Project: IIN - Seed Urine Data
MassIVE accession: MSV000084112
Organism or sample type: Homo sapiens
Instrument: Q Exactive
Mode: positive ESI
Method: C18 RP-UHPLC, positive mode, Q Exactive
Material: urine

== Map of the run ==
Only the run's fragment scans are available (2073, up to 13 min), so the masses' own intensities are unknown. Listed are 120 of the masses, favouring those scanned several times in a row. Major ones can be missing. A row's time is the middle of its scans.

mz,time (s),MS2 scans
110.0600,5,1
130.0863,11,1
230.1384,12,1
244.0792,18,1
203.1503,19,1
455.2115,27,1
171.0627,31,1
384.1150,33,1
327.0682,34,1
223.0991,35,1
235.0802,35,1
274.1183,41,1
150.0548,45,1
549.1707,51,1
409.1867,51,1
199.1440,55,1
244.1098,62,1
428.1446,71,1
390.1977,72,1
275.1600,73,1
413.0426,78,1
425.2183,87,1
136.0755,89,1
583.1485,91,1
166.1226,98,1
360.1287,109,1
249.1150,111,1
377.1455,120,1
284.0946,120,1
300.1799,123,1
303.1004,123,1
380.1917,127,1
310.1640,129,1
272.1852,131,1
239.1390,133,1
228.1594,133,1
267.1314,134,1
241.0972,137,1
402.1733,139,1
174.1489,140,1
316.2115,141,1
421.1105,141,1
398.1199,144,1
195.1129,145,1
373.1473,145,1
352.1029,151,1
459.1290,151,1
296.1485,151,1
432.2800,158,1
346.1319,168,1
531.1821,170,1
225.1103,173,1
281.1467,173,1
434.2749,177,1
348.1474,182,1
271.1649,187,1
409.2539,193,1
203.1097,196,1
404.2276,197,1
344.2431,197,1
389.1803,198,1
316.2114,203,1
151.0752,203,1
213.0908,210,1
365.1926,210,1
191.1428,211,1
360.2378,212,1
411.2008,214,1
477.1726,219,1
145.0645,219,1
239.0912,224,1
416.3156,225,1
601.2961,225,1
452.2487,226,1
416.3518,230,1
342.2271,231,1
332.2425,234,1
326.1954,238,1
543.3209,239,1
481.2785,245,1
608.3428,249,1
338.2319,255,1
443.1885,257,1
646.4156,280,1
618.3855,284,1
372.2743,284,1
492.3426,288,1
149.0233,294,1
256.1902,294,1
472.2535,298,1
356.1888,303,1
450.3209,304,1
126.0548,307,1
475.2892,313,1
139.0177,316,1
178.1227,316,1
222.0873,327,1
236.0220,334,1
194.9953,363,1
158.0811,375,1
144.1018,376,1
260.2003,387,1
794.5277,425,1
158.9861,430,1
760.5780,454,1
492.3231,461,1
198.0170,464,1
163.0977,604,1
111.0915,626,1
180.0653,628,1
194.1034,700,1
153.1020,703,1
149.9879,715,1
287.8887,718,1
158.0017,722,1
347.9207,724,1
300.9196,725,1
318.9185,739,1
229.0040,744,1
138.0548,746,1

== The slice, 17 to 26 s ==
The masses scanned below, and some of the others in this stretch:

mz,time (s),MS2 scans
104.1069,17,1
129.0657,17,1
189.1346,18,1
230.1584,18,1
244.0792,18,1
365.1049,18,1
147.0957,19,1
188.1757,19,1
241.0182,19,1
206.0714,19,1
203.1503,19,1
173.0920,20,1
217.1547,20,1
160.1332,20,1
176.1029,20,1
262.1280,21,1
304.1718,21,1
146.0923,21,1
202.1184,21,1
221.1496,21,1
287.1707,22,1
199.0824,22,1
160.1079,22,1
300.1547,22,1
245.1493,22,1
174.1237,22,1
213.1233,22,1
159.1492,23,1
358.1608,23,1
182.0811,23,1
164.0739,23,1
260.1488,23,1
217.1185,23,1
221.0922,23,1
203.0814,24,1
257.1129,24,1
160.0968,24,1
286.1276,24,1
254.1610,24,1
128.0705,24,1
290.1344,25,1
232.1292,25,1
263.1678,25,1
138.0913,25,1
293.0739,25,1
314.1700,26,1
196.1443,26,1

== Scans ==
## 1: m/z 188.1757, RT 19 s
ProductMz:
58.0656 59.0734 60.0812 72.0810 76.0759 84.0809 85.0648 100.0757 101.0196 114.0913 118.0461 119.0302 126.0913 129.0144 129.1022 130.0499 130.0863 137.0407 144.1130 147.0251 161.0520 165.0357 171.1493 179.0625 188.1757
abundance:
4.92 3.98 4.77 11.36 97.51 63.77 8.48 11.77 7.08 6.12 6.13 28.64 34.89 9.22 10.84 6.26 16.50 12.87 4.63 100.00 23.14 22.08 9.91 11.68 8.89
Ion formula C9H22N3O+; adduct and structure open. Much of the strong signal is not assigned to this ion.

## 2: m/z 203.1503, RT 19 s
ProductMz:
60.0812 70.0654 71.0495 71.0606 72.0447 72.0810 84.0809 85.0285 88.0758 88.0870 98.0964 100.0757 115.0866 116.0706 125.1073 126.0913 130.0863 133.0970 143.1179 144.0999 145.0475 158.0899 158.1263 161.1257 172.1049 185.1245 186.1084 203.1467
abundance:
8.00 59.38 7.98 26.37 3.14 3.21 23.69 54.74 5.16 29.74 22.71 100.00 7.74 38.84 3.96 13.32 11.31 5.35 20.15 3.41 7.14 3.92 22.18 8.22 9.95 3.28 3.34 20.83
Ion C8H19N4O2+, likely [M+H]+ of C8H18N4O2; structure open. Confidence 0.95. Likely class: Carboxylic acids and derivatives.
Chance of each structure for C8H18N4O2 [M+H]+: 0.41 Symmetric dimethylarginine, CN=C(NC)NCCCC(N)C(=O)O; 0.59 not listed
Annotated peaks: 143.1179 C7H15N2O+; 133.0970 C5H13N2O2+; 130.0863 C6H12NO2+; 126.0913 C7H12NO+; 116.0706 C5H10NO2+; 115.0866 C5H11N2O+; 100.0757 C5H10NO+; 98.0964 C6H12N+; 88.0870 C3H10N3+; 88.0758 C4H10NO+; 85.0285 C4H5O2+; 84.0809 C5H10N+; 71.0606 C3H7N2+; 71.0495 C4H7O+; 70.0654 C4H8N+; 60.0812 C3H10N+

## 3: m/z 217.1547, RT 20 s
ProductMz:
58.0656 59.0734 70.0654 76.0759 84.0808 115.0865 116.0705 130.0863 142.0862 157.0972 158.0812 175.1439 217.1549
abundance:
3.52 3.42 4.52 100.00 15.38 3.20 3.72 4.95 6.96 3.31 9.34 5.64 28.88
Ion formula C10H21N2O3+; adduct and structure open. Confidence 0.90.
Annotated peaks: 217.1549 precursor; 175.1439 C8H19N2O2+; 158.0812 C7H12NO3+; 142.0862 C7H12NO2+; 130.0863 C6H12NO2+; 84.0808 C5H10N+; 76.0759 C3H10NO+; 70.0654 C4H8N+

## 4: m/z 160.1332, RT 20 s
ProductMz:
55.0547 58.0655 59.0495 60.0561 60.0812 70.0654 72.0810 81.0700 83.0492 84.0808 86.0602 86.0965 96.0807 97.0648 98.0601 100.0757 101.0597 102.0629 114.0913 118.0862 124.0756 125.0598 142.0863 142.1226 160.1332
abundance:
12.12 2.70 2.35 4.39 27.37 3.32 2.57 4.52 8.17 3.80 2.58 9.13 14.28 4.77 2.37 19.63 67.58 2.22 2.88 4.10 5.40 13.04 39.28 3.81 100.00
Ion formula C8H18NO2+; adduct and structure open. Confidence 1.00.
Annotated peaks: 160.1332 precursor; 142.1226 C8H16NO+; 118.0862 C5H12NO2+; 114.0913 C6H12NO+; 101.0597 C5H9O2+; 100.0757 C5H10NO+; 97.0648 C6H9O+; 96.0807 C6H10N+; 86.0965 C5H12N+; 84.0808 C5H10N+; 83.0492 C5H7O+; 81.0700 C6H9+; 70.0654 C4H8N+; 60.0812 C3H10N+; 55.0547 C4H7+

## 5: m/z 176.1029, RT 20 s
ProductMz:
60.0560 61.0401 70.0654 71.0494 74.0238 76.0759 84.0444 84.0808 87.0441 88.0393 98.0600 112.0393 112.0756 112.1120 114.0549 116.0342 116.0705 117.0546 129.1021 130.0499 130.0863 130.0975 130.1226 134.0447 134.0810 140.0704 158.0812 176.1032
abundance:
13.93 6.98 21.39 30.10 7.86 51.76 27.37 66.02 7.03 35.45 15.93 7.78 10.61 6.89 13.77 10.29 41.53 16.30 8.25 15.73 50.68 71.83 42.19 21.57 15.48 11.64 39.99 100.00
Ion C6H14N3O3+, likely [M+H]+ of C6H13N3O3; structure open. Confidence 0.97.
Chance of each structure for C6H13N3O3 [M+H]+: 0.35 5-Guanidino-2-hydroxypentanoic acid, N=C(N)NCCCC(O)C(=O)O; 0.65 not listed
Annotated peaks: 176.1032 precursor; 134.0810 C5H12NO3+; 130.0975 C5H12N3O+; 130.0499 C5H8NO3+; 117.0546 C5H9O3+; 116.0705 C5H10NO2+; 116.0342 C4H6NO3+; 114.0549 C5H8NO2+; 112.0393 C5H6NO2+; 98.0600 C5H8NO+; 88.0393 C3H6NO2+; 87.0441 C4H7O2+; 84.0808 C5H10N+; 84.0444 C4H6NO+; 76.0759 C3H10NO+; 74.0238 C2H4NO2+; 71.0494 C4H7O+; 70.0654 C4H8N+

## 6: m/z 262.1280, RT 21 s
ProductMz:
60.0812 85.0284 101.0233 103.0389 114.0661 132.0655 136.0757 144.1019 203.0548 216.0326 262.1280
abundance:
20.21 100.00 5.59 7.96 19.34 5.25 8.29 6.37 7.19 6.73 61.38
CAR 4:1;O2, C11H19NO6, [M+H]+; acylcarnitine by its class-specific fragments.
Annotated peaks: 262.1280 precursor; 203.0548 C8H11O6+; 144.1019 C7H14NO2+; 136.0757 C8H10NO+; 132.0655 C5H10NO3+; 103.0389 C4H7O3+; 101.0233 C4H5O3+; 85.0284 C4H5O2+; 60.0812 C3H10N+

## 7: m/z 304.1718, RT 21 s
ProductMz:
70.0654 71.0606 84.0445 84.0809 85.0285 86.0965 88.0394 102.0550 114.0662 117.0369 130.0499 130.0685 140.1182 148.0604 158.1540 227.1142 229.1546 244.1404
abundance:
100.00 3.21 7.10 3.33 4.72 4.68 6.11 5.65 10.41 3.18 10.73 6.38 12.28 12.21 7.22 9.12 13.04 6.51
Fragments with one fitting formula: 158.1540 C9H20NO+, 102.0550 C4H8NO2+, 88.0394 C3H6NO2+, 84.0445 C4H6NO+, 70.0654 C4H8N+. Commonly read as 70.0654 (proline immonium), though other structures fit. Formula: undetermined. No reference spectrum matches.

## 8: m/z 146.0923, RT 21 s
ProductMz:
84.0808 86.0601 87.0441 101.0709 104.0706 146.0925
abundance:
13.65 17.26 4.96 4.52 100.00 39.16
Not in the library, but it fragments like Creatine (CN(CC(=O)O)C(=N)N) offset by +14.0157 = +CH2. Ion C5H12N3O2+, neutral C5H11N3O2. Reads as one more CH2 (methylated form or homolog). Treat the relationship as a lead only.
Annotated peaks: 146.0925 precursor; 104.0706 C4H10NO2+; 101.0709 C4H9N2O+; 87.0441 C4H7O2+; 86.0601 C4H8NO+

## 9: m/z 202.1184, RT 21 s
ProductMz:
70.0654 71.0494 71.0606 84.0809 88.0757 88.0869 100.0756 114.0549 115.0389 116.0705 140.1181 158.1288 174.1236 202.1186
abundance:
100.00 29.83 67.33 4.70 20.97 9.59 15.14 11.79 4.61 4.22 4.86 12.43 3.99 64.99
Tentative: 2-Oxo-5-(3,3-dimethylguanidine-1-yl)pentanoic acid (C8H15N3O3, [M+H]+), CN(C)C(=N)NCCCC(=O)C(=O)O, or a close isomer.
Annotated peaks: 202.1186 precursor; 174.1236 C7H16N3O2+; 158.1288 C7H16N3O+; 140.1181 C7H14N3+; 115.0389 C5H7O3+; 114.0549 C5H8NO2+; 88.0869 C3H10N3+; 71.0606 C3H7N2+; 70.0654 C4H8N+

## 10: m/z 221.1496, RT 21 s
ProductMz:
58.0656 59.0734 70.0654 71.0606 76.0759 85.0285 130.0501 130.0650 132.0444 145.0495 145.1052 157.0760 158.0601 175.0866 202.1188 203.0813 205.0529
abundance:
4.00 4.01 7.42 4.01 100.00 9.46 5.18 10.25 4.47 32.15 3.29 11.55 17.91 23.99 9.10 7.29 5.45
Tentative composition C9H21N2O4+. Confidence 0.86.
Annotated peaks: 85.0285 C4H5O2+; 76.0759 C3H10NO+; 71.0606 C3H7N2+; 70.0654 C4H8N+; 58.0656 C3H8N+

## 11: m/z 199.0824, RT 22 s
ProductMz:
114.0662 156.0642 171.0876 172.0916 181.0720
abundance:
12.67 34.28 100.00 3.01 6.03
Ion C7H11N4O3+, likely [M+H]+ of C7H10N4O3; structure open. Confidence 0.99. Likely class: Diazines.
Annotated peaks: 181.0720 C7H9N4O2+; 171.0876 C6H11N4O2+; 156.0642 C5H8N4O2+•; 114.0662 C4H8N3O+

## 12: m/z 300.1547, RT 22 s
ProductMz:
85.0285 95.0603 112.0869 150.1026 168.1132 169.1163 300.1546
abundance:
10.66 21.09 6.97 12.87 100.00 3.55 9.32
Ion C13H22N3O5+, likely [M+H]+ of C13H21N3O5; structure open. Confidence 0.90.
Chance of each structure for C13H21N3O5 [M+H]+: 0.35 CCC(=O)NCCc1cn(C2OC(CO)C(O)C2O)cn1; 0.65 not listed
Annotated peaks: 300.1546 precursor; 168.1132 C8H14N3O+; 150.1026 C8H12N3+; 112.0869 C5H10N3+; 95.0603 C5H7N2+; 85.0285 C4H5O2+

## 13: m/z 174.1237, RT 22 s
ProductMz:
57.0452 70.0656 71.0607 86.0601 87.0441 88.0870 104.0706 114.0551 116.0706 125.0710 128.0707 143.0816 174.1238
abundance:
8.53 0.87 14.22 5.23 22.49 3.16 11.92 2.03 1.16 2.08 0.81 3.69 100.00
Ion C7H16N3O2+, likely [M+H]+ of C7H15N3O2; structure open. Confidence 0.99. Likely class: Carboxylic acids and derivatives.
Chance of each structure for C7H15N3O2 [M+H]+: 0.21 CN=C(NC)NCCCC(=O)O (in silico); 0.79 not listed
Annotated peaks: 174.1238 precursor; 143.0816 C6H11N2O2+; 125.0710 C6H9N2O+; 116.0706 C5H10NO2+; 114.0551 C5H8NO2+; 104.0706 C4H10NO2+; 88.0870 C3H10N3+; 87.0441 C4H7O2+; 86.0601 C4H8NO+; 71.0607 C3H7N2+; 57.0452 C2H5N2+

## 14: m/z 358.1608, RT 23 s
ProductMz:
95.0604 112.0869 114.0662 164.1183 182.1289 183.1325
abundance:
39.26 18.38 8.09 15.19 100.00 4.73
Tentative composition C15H24N3O7+. Confidence 0.58.
Annotated peaks: 182.1289 C9H16N3O+; 164.1183 C9H14N3+; 114.0662 C4H8N3O+; 112.0869 C5H10N3+; 95.0604 C5H7N2+

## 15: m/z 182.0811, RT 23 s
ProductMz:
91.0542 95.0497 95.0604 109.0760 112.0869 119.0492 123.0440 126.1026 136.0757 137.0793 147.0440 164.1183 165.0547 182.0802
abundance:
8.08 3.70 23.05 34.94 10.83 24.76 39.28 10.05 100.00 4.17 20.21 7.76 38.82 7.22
Level 3: C9H11NO3 | [M+H]+ | Tyrosine or isomer | NC(Cc1ccc(O)cc1)C(=O)O. Class: Organic acids and derivatives > Carboxylic acids and derivatives.
Annotated peaks: 182.0802 precursor; 165.0547 C9H9O3+; 147.0440 C9H7O2+; 136.0757 C8H10NO+; 123.0440 C7H7O2+; 119.0492 C8H7O+; 95.0497 C6H7O+; 91.0542 C7H7+

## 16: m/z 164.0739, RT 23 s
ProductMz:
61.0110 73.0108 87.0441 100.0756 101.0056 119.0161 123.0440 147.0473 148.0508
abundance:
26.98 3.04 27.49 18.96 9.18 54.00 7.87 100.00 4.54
Ion formula C6H14NO2S+; adduct and structure open. Confidence 1.00. Likely class: Carboxylic acids and derivatives.
Annotated peaks: 147.0473 C6H11O2S+; 119.0161 C4H7O2S+; 101.0056 C4H5OS+; 100.0756 C5H10NO+; 87.0441 C4H7O2+; 61.0110 C2H5S+

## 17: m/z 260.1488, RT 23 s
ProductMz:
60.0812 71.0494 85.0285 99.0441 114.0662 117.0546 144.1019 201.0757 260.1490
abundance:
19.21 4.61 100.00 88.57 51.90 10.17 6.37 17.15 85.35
Level 3: CAR 5:1;O | C12H21NO5 | [M+H]+.
Annotated peaks: 260.1490 precursor; 201.0757 C9H13O5+; 144.1019 C7H14NO2+; 117.0546 C5H9O3+; 99.0441 C5H7O2+; 85.0285 C4H5O2+; 71.0494 C4H7O+; 60.0812 C3H10N+

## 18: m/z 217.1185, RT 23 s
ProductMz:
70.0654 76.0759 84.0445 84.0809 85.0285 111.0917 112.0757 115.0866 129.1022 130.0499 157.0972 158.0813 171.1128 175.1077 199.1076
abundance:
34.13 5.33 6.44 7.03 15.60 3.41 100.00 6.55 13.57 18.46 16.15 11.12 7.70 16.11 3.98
Putatively 2,5-Bis(acetylamino)pentanoic acid (C9H16N2O4, [M+H]+): CC(=O)NCCCC(NC(C)=O)C(=O)O. (Carboxylic acids and derivatives).
Annotated peaks: 199.1076 C9H15N2O3+; 175.1077 C7H15N2O3+; 171.1128 C8H15N2O2+; 158.0813 C7H12NO3+; 157.0972 C7H13N2O2+; 129.1022 C6H13N2O+; 115.0866 C5H11N2O+; 112.0757 C6H10NO+; 85.0285 C4H5O2+; 84.0809 C5H10N+; 70.0654 C4H8N+

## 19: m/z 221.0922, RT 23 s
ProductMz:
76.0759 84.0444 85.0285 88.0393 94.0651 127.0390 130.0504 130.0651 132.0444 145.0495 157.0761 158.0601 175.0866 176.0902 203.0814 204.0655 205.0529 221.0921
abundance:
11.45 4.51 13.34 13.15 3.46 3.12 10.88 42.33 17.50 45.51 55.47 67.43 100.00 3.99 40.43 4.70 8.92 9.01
Ion C11H13N2O3+, likely [M+H]+ of C11H12N2O3; structure open. Confidence 0.99.
Chance of each structure for C11H12N2O3 [M+H]+: 0.33 Oxindolylalanine, NC(CC1C(=O)Nc2ccccc21)C(=O)O; 0.12 O=C(O)C1CC2(O)c3ccccc3NC2N1; 0.05 O=CC1CC2(O)c3ccccc3NC2(O)N1; 0.50 not listed
Annotated peaks: 221.0921 precursor; 204.0655 C11H10NO3+; 203.0814 C11H11N2O2+; 175.0866 C10H11N2O+; 158.0601 C10H8NO+; 157.0761 C10H9N2+; 132.0444 C8H6NO+; 130.0651 C9H8N+; 130.0504 C5H8NO3+; 88.0393 C3H6NO2+; 85.0285 C4H5O2+; 84.0444 C4H6NO+

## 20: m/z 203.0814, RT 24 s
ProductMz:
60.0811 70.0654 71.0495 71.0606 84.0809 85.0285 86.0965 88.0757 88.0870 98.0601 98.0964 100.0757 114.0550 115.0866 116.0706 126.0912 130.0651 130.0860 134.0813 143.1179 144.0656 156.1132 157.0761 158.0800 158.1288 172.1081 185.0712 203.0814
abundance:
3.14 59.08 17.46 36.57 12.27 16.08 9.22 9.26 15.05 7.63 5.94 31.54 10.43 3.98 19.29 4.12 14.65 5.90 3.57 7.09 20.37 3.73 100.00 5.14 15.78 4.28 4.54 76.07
Ion formula C11H11N2O2+; adduct and structure open. Confidence 0.99.
Annotated peaks: 203.0814 precursor; 185.0712 C11H9N2O+; 157.0761 C10H9N2+; 130.0651 C9H8N+; 114.0550 C5H8NO2+; 98.0601 C5H8NO+; 85.0285 C4H5O2+; 71.0606 C3H7N2+; 71.0495 C4H7O+

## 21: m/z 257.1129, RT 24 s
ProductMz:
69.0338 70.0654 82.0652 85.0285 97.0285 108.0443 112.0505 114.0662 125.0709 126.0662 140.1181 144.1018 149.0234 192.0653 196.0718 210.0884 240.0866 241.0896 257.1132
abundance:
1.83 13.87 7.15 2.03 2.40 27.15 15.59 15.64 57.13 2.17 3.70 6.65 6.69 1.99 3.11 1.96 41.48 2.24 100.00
Ion C11H17N2O5+, likely [M+H]+ of C11H16N2O5; structure open. Confidence 0.81.
Chance of each structure for C11H16N2O5 [M+H]+: 0.45 1-(beta-Ribofuranosyl)-1,4-dihydronicotinamide, NC(=O)C1=CN(C2OC(CO)C(O)C2O)C=CC1; 0.55 not listed
Annotated peaks: 257.1132 precursor; 240.0866 C11H14NO5+; 149.0234 C8H5O3+; 144.1018 C7H14NO2+; 125.0709 C6H9N2O+; 108.0443 C6H6NO+; 97.0285 C5H5O2+; 82.0652 C5H8N+; 70.0654 C4H8N+

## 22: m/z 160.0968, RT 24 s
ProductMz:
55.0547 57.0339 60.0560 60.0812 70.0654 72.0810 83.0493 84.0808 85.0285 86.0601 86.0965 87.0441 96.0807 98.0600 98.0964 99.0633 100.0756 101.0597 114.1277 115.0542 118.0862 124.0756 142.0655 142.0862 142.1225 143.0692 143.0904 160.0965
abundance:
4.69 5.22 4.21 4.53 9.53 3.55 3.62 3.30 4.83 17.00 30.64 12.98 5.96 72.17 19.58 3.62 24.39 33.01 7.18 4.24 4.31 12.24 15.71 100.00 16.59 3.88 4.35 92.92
Ion C7H14NO3+, likely [M+H]+ of C7H13NO3; structure open. Confidence 0.96. Likely class: Pyrrolidines.
Chance of each structure for C7H13NO3 [M+H]+: 0.19 1-(2,3-dihydroxypropyl)pyrrolidin-2-one, O=C1CCCN1CC(O)CO (in silico); 0.81 not listed
Annotated peaks: 160.0965 precursor; 142.0862 C7H12NO2+; 124.0756 C7H10NO+; 118.0862 C5H12NO2+; 101.0597 C5H9O2+; 100.0756 C5H10NO+; 98.0964 C6H12N+; 98.0600 C5H8NO+; 96.0807 C6H10N+; 87.0441 C4H7O2+; 86.0965 C5H12N+; 86.0601 C4H8NO+; 85.0285 C4H5O2+; 70.0654 C4H8N+; 60.0812 C3H10N+; 57.0339 C3H5O+; 55.0547 C4H7+

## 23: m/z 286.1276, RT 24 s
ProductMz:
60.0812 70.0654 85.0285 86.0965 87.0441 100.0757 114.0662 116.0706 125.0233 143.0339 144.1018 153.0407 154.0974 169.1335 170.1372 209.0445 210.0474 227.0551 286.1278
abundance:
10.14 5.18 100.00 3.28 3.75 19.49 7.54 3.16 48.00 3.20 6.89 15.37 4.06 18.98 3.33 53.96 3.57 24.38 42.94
Ion C13H20NO6+, likely [M+H]+ of C13H19NO6; structure open. Confidence 0.86.
Chance of each structure for C13H19NO6 [M+H]+: 0.51 5-hydroxymethyl-2-furoylcarnitine, C[N+](C)(C)CC(CC(=O)[O-])OC(=O)c1ccc(CO)o1; 0.06 C=C(C(=C)C(=O)OC(CC(=O)[O-])C[N+](C)(C)C)C(=O)O; 0.43 not listed
Annotated peaks: 286.1278 precursor; 227.0551 C10H11O6+; 209.0445 C10H9O5+; 144.1018 C7H14NO2+; 125.0233 C6H5O3+; 100.0757 C5H10NO+; 85.0285 C4H5O2+; 70.0654 C4H8N+; 60.0812 C3H10N+

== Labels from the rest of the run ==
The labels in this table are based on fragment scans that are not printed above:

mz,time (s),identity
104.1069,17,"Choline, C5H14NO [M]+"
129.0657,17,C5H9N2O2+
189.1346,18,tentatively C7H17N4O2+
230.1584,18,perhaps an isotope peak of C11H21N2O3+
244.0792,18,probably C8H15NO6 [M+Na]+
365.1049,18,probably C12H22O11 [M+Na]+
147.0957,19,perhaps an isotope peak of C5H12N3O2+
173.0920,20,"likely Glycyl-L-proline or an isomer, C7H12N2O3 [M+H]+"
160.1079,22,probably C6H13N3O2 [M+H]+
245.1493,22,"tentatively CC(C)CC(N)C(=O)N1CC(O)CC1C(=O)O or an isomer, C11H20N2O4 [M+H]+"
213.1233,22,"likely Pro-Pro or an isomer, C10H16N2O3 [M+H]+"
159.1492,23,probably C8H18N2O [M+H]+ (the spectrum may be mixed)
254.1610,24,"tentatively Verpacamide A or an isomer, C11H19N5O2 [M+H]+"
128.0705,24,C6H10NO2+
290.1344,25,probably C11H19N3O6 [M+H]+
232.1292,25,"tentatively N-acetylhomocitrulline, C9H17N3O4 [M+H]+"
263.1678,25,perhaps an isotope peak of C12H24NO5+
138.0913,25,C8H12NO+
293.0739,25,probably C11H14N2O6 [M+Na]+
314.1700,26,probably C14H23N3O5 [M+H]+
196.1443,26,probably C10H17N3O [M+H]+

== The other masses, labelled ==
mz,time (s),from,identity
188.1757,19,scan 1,probably C9H22N3O+ (the spectrum may be mixed)
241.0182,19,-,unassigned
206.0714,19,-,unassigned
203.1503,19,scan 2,probably C8H18N4O2 [M+H]+
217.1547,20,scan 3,C10H21N2O3+
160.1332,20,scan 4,C8H18NO2+
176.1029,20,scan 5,probably C6H13N3O3 [M+H]+
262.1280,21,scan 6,"CAR 4:1;O2, C11H19NO6 [M+H]+"
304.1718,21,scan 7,unassigned
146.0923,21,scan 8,C5H12N3O2+
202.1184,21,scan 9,"tentatively 2-Oxo-5-(3,3-dimethylguanidine-1-yl)pentanoic acid or an isomer, C8H15N3O3 [M+H]+"
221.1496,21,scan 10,tentatively C9H21N2O4+
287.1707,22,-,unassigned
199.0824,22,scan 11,probably C7H10N4O3 [M+H]+
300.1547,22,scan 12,probably C13H21N3O5 [M+H]+
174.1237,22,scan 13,probably C7H15N3O2 [M+H]+
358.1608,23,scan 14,tentatively C15H24N3O7+
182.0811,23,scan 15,"tentatively Tyrosine or an isomer, C9H11NO3 [M+H]+"
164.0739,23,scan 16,C6H14NO2S+
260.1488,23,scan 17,"CAR 5:1;O, C12H21NO5 [M+H]+"
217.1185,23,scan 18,"putatively 2,5-Bis(acetylamino)pentanoic acid, C9H16N2O4 [M+H]+"
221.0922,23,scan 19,probably C11H12N2O3 [M+H]+
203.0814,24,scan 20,C11H11N2O2+
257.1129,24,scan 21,probably C11H16N2O5 [M+H]+
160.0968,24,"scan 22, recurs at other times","probably C7H13NO3 [M+H]+ (perhaps background, or a peak's tail)"
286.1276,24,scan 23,probably C13H19NO6 [M+H]+